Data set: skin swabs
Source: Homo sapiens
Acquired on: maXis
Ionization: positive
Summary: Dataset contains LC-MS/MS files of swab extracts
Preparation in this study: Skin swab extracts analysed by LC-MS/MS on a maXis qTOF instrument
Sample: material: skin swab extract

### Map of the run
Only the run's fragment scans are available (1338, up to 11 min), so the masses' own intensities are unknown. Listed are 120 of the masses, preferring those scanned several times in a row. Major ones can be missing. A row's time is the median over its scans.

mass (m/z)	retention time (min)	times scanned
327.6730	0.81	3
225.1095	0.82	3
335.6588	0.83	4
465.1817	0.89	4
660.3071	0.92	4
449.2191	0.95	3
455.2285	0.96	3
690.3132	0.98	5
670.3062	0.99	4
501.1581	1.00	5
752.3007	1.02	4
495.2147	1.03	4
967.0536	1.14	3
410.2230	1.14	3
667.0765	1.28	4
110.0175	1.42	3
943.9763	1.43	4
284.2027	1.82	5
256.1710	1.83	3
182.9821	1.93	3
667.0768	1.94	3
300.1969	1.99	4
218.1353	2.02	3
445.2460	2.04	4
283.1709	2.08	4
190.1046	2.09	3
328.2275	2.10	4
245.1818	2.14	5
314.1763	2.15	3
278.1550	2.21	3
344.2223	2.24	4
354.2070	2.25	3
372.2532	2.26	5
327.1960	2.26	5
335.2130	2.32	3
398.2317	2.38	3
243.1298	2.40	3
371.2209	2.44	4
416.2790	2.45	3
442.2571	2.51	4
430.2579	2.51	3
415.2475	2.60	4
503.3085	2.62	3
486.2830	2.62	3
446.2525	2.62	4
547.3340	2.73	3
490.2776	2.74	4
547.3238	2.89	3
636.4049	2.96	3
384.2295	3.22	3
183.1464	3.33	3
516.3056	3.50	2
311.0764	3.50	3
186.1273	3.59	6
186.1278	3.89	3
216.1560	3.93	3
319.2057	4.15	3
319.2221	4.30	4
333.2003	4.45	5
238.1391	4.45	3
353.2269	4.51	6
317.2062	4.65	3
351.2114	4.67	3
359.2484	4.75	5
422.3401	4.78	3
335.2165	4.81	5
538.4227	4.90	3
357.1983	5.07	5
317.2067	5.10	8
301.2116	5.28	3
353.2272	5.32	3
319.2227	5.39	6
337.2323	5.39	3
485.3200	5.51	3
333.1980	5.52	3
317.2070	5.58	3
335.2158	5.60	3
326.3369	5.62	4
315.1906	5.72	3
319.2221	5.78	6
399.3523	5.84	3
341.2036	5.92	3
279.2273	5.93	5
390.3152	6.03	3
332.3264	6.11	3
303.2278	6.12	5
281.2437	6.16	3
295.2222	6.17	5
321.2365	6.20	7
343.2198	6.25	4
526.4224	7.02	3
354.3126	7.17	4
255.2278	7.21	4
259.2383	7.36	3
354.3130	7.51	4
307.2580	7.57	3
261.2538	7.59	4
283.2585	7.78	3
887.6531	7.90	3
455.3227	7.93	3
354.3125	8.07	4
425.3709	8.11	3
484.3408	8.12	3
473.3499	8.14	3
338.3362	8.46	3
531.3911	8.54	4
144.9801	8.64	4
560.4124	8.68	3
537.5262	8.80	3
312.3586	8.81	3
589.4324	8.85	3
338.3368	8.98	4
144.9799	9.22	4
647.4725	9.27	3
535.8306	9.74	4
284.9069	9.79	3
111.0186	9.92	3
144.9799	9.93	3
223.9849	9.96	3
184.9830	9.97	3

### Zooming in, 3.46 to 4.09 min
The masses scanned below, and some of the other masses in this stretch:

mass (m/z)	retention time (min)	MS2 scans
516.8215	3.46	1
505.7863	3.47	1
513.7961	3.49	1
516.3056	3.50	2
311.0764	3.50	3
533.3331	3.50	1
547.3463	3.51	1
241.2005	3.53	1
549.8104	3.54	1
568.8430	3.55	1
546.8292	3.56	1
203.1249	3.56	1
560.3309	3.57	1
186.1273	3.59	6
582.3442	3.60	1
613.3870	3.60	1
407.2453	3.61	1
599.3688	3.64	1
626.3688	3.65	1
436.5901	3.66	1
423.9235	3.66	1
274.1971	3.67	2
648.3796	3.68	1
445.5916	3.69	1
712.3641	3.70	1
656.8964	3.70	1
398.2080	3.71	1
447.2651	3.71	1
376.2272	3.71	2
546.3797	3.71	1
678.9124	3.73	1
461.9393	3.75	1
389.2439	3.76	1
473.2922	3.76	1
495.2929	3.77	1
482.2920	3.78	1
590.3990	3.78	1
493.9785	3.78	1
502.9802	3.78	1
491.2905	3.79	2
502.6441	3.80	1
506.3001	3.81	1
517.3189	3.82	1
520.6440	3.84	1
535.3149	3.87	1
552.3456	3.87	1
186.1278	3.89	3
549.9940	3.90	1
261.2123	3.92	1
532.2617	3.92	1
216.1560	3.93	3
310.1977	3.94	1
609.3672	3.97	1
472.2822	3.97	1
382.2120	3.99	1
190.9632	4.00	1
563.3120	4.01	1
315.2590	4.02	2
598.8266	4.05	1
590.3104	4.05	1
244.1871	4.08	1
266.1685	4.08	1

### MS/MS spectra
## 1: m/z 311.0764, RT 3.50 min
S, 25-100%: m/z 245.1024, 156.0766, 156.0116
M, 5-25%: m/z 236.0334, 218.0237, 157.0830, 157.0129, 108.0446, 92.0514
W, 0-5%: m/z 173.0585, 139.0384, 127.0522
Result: Peaks explained: 156.0766 C6H10N3O2+, 156.0116 C6H6NO2S+. Likely Sulfadimethoxine, COc1cc(NS(=O)(=O)c2ccc(N)cc2)nc(OC)n1 (C12H14N4O4S, [M+H]+). Estimated probability 0.78.
Chance of each structure for C12H14N4O4S [M+H]+:
Sulfadimethoxine, COc1cc(NS(=O)(=O)c2ccc(N)cc2)nc(OC)n1, p=0.78
sulphamoprine, COc1cc(OC)nc(NS(=O)(=O)c2ccc(N)cc2)n1, p=0.09
Sulfadoxine, COc1ncnc(NS(=O)(=O)c2ccc(N)cc2)c1OC, p=0.05
something else, p=0.08

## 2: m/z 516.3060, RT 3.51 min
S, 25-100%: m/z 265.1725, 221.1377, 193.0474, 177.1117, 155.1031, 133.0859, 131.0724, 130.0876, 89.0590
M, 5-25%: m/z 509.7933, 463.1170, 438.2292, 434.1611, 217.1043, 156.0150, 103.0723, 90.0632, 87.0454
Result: Small ions: 130.0876 C6H12NO2+, 89.0590 C4H9O2+, 87.0454 C4H7O2+.

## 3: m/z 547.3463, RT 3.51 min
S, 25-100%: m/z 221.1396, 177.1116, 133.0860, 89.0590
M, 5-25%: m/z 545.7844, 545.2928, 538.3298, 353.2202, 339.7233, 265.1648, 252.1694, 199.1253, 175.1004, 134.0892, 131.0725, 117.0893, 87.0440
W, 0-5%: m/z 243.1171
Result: Small ions: 89.0590 C4H9O2+, 87.0440 C4H7O2+.

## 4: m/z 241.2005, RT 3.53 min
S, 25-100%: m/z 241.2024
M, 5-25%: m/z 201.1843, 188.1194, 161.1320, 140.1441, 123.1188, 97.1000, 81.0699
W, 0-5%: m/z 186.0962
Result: Small ions: 140.1441 C9H18N+.

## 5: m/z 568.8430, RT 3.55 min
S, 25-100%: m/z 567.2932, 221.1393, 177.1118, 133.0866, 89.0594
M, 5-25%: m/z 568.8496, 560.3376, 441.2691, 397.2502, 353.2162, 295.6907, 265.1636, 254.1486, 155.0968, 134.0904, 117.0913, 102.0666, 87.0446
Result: Small ions: 89.0594 C4H9O2+, 87.0446 C4H7O2+.

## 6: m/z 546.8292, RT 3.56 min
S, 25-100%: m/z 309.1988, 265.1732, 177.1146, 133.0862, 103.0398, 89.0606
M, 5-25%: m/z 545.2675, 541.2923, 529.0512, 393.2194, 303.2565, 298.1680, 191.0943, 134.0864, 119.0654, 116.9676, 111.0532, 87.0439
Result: Small ions: 89.0606 C4H9O2+, 87.0439 C4H7O2+.

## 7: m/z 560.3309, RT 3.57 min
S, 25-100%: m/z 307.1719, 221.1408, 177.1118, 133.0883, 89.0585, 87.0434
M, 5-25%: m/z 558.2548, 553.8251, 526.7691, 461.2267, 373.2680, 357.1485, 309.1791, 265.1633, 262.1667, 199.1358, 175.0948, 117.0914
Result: Tentative composition C24H50NO13+. A better scan would help confirm this. Estimated probability 0.74.

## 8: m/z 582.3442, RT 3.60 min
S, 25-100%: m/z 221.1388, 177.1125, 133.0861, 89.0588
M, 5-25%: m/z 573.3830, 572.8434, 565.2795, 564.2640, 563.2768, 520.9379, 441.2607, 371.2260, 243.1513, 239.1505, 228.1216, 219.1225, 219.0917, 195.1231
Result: Small ions: 89.0588 C4H9O2+.

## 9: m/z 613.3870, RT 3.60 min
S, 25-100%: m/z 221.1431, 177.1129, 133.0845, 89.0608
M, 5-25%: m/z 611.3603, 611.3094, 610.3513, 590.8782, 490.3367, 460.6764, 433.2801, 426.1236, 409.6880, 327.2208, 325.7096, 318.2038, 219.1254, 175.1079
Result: Small ions: 89.0608 C4H9O2+.

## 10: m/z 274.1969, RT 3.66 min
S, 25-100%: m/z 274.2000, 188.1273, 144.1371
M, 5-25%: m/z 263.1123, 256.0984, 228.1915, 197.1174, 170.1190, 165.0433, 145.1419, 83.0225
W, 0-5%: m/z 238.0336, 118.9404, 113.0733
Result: Precursor loses CH2O2 to 228.1915.

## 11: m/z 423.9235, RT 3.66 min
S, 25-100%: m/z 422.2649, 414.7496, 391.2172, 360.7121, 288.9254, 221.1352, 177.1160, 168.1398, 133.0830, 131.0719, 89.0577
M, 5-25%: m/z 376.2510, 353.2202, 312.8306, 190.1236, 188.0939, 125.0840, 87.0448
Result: Small ions: 168.1398 C10H18NO+, 89.0577 C4H9O2+, 87.0448 C4H7O2+.

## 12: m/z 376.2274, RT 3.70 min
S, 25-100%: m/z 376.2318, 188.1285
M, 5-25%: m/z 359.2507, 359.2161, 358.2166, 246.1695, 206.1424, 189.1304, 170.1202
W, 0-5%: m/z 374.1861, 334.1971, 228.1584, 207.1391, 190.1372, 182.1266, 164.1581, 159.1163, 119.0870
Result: Precursor loses H2O to 358.2166. Tentative formulas, best first: C17H34N3O4S+, score 0.20.

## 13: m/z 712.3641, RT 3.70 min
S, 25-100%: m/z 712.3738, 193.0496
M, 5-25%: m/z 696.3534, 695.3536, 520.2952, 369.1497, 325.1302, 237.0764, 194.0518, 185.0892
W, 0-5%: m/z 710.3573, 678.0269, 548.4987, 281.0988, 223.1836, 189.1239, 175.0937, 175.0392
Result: Ion C38H47FN9O4+; neutral C38H46FN9O4, RDBE 20; structure open.

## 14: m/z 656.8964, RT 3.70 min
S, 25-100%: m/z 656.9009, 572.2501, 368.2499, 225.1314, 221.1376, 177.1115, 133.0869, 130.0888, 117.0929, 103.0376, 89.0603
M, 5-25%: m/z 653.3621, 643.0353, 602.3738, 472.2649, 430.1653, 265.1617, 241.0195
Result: Small ions: 103.0376 C4H7O3+, 89.0603 C4H9O2+.

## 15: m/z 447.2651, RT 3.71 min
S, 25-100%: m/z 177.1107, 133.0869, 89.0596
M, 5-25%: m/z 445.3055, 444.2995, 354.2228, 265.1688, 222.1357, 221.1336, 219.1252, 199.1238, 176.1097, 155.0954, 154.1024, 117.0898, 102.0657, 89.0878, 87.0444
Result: Small ions: 89.0596 C4H9O2+, 87.0444 C4H7O2+.

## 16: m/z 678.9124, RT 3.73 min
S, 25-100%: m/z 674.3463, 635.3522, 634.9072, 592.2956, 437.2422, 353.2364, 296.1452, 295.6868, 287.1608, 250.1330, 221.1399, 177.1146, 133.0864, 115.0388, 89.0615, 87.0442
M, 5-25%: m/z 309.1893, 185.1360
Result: Small ions: 87.0442 C4H7O2+.

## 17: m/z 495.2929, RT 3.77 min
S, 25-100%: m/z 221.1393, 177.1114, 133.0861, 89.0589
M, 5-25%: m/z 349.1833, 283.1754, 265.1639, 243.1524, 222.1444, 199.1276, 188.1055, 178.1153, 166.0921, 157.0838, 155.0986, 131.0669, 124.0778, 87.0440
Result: Small ions: 89.0589 C4H9O2+, 87.0440 C4H7O2+.

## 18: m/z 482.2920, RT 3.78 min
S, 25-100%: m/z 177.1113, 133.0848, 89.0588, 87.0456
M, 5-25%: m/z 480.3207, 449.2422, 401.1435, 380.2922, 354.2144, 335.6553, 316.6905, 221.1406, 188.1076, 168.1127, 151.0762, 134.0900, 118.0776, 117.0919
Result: Small ions: 89.0588 C4H9O2+, 87.0456 C4H7O2+.

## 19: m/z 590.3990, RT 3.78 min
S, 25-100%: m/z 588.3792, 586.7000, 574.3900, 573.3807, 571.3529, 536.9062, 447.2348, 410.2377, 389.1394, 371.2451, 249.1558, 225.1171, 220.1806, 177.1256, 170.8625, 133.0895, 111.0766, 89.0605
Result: Tentative composition C34H56NO7+. The call may need more than this one scan. Estimated probability 0.53.

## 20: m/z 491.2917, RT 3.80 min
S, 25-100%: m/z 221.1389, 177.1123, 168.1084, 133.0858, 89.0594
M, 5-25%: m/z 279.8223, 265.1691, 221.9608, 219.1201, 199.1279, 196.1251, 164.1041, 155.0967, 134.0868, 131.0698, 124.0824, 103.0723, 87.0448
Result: Small ions: 89.0594 C4H9O2+, 87.0448 C4H7O2+.

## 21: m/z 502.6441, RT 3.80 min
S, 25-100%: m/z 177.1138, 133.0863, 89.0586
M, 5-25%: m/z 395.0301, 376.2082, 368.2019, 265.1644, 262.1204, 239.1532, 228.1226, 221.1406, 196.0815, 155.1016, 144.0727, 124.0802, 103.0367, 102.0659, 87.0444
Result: Small ions: 89.0586 C4H9O2+, 87.0444 C4H7O2+.

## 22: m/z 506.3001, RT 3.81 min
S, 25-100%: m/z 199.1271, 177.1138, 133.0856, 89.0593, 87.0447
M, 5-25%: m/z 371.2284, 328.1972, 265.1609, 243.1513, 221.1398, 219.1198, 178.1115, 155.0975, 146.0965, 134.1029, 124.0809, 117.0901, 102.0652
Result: Small ions: 89.0593 C4H9O2+, 87.0447 C4H7O2+.

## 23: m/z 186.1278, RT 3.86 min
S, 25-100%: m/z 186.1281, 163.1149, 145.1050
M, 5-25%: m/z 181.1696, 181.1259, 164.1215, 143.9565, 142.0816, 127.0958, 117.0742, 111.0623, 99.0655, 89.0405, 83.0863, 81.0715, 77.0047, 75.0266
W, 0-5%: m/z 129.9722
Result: Small ions: 83.0863 C6H11+, 81.0715 C6H9+.

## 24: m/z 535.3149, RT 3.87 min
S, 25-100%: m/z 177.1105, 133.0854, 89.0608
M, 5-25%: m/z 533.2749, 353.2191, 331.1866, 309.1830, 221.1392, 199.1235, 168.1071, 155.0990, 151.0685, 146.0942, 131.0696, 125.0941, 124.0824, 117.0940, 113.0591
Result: Small ions: 89.0608 C4H9O2+.

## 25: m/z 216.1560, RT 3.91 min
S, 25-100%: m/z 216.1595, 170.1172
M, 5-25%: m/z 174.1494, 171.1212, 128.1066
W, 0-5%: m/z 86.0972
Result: Peaks explained: 174.1494 C9H20NO2+, 170.1172 C9H16NO2+, 128.1066 C7H14NO+. Tentative composition C11H22NO3+. Estimated probability 0.81.
Chance of each structure for C11H21NO3 [M+H]+:
Ethyl 3-(N-butylacetamido)propionate, CCCCN(CCC(=O)OCC)C(C)=O, p=0.31
something else, p=0.69

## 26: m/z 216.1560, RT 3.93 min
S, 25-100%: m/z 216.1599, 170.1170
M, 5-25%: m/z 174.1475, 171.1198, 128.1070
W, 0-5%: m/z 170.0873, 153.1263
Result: Fragments: 170.1170 C9H16NO2+, 128.1070 C7H14NO+. Tentative composition C11H22NO3+. Estimated probability 0.81.
Chance of each structure for C11H21NO3 [M+H]+:
Ethyl 3-(N-butylacetamido)propionate, CCCCN(CCC(=O)OCC)C(C)=O, p=0.31
something else, p=0.69

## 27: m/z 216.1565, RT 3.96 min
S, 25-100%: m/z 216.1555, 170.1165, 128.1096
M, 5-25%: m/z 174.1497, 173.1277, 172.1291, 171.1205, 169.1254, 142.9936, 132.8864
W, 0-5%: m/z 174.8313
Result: Likely Ethyl 3-(N-butylacetamido)propionate, CCCCN(CCC(=O)OCC)C(C)=O (C11H21NO3, [M+H]+). A better scan would help confirm this. Estimated probability 0.79.
Chance of each structure for C11H21NO3 [M+H]+:
Ethyl 3-(N-butylacetamido)propionate, CCCCN(CCC(=O)OCC)C(C)=O, p=0.79
something else, p=0.21

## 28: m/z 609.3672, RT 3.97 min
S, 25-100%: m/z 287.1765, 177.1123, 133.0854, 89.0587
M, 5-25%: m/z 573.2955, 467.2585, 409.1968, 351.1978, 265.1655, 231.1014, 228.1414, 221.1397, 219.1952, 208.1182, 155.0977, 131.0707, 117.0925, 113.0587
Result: Small ions: 117.0925 C6H13O2+, 89.0587 C4H9O2+.

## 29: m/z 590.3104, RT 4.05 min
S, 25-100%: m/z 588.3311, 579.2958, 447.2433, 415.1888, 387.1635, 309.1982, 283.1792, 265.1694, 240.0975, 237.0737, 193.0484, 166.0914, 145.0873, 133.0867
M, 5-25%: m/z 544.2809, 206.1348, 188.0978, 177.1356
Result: Tentative formulas, best first: C28H49NO10P+, score 0.12.

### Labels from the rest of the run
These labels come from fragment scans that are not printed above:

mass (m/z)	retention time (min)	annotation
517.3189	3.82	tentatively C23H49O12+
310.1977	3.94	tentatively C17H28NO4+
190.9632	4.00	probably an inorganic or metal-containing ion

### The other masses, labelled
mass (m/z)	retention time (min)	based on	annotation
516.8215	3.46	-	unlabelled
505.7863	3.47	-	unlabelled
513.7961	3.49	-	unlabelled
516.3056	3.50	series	probably an ethoxylated polymer, one of a series 44.026 Da apart in neutral mass
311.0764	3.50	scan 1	likely Sulfadimethoxine, C12H14N4O4S [M+H]+, often an added standard
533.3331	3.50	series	probably an ethoxylated polymer, one of a series 44.026 Da apart in neutral mass
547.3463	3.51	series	probably an ethoxylated polymer, one of a series 44.026 Da apart in neutral mass
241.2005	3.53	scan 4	unlabelled
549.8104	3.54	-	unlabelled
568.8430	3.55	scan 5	unlabelled
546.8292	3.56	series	probably an ethoxylated polymer, one of a series 44.026 Da apart in neutral mass
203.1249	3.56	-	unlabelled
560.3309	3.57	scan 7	tentatively C24H50NO13+, in a PEG-type series, so probably a contaminant
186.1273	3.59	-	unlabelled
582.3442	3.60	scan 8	unlabelled
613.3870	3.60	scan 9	unlabelled
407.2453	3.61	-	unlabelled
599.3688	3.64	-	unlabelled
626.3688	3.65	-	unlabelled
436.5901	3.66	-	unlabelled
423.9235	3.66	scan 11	unlabelled
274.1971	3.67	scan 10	unlabelled
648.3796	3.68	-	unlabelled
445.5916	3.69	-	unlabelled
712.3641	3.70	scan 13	C38H47FN9O4+
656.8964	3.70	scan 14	unlabelled
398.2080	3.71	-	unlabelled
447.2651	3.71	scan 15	unlabelled
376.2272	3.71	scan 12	unlabelled
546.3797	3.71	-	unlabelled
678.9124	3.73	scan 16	unlabelled
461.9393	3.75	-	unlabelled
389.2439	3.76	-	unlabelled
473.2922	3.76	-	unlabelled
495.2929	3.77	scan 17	unlabelled
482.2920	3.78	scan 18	unlabelled
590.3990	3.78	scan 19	tentatively C34H56NO7+
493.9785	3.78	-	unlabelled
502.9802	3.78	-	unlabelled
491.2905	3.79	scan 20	unlabelled
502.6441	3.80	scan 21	unlabelled
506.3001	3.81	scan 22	unlabelled
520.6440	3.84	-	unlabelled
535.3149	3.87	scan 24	unlabelled
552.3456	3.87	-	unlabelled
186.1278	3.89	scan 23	unlabelled
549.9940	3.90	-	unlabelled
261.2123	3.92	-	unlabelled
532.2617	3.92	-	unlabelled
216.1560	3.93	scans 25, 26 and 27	likely Ethyl 3-(N-butylacetamido)propionate, C11H21NO3 [M+H]+
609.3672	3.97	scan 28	unlabelled
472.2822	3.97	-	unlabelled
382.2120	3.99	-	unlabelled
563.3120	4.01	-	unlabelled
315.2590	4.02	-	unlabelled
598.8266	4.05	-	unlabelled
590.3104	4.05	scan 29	unlabelled
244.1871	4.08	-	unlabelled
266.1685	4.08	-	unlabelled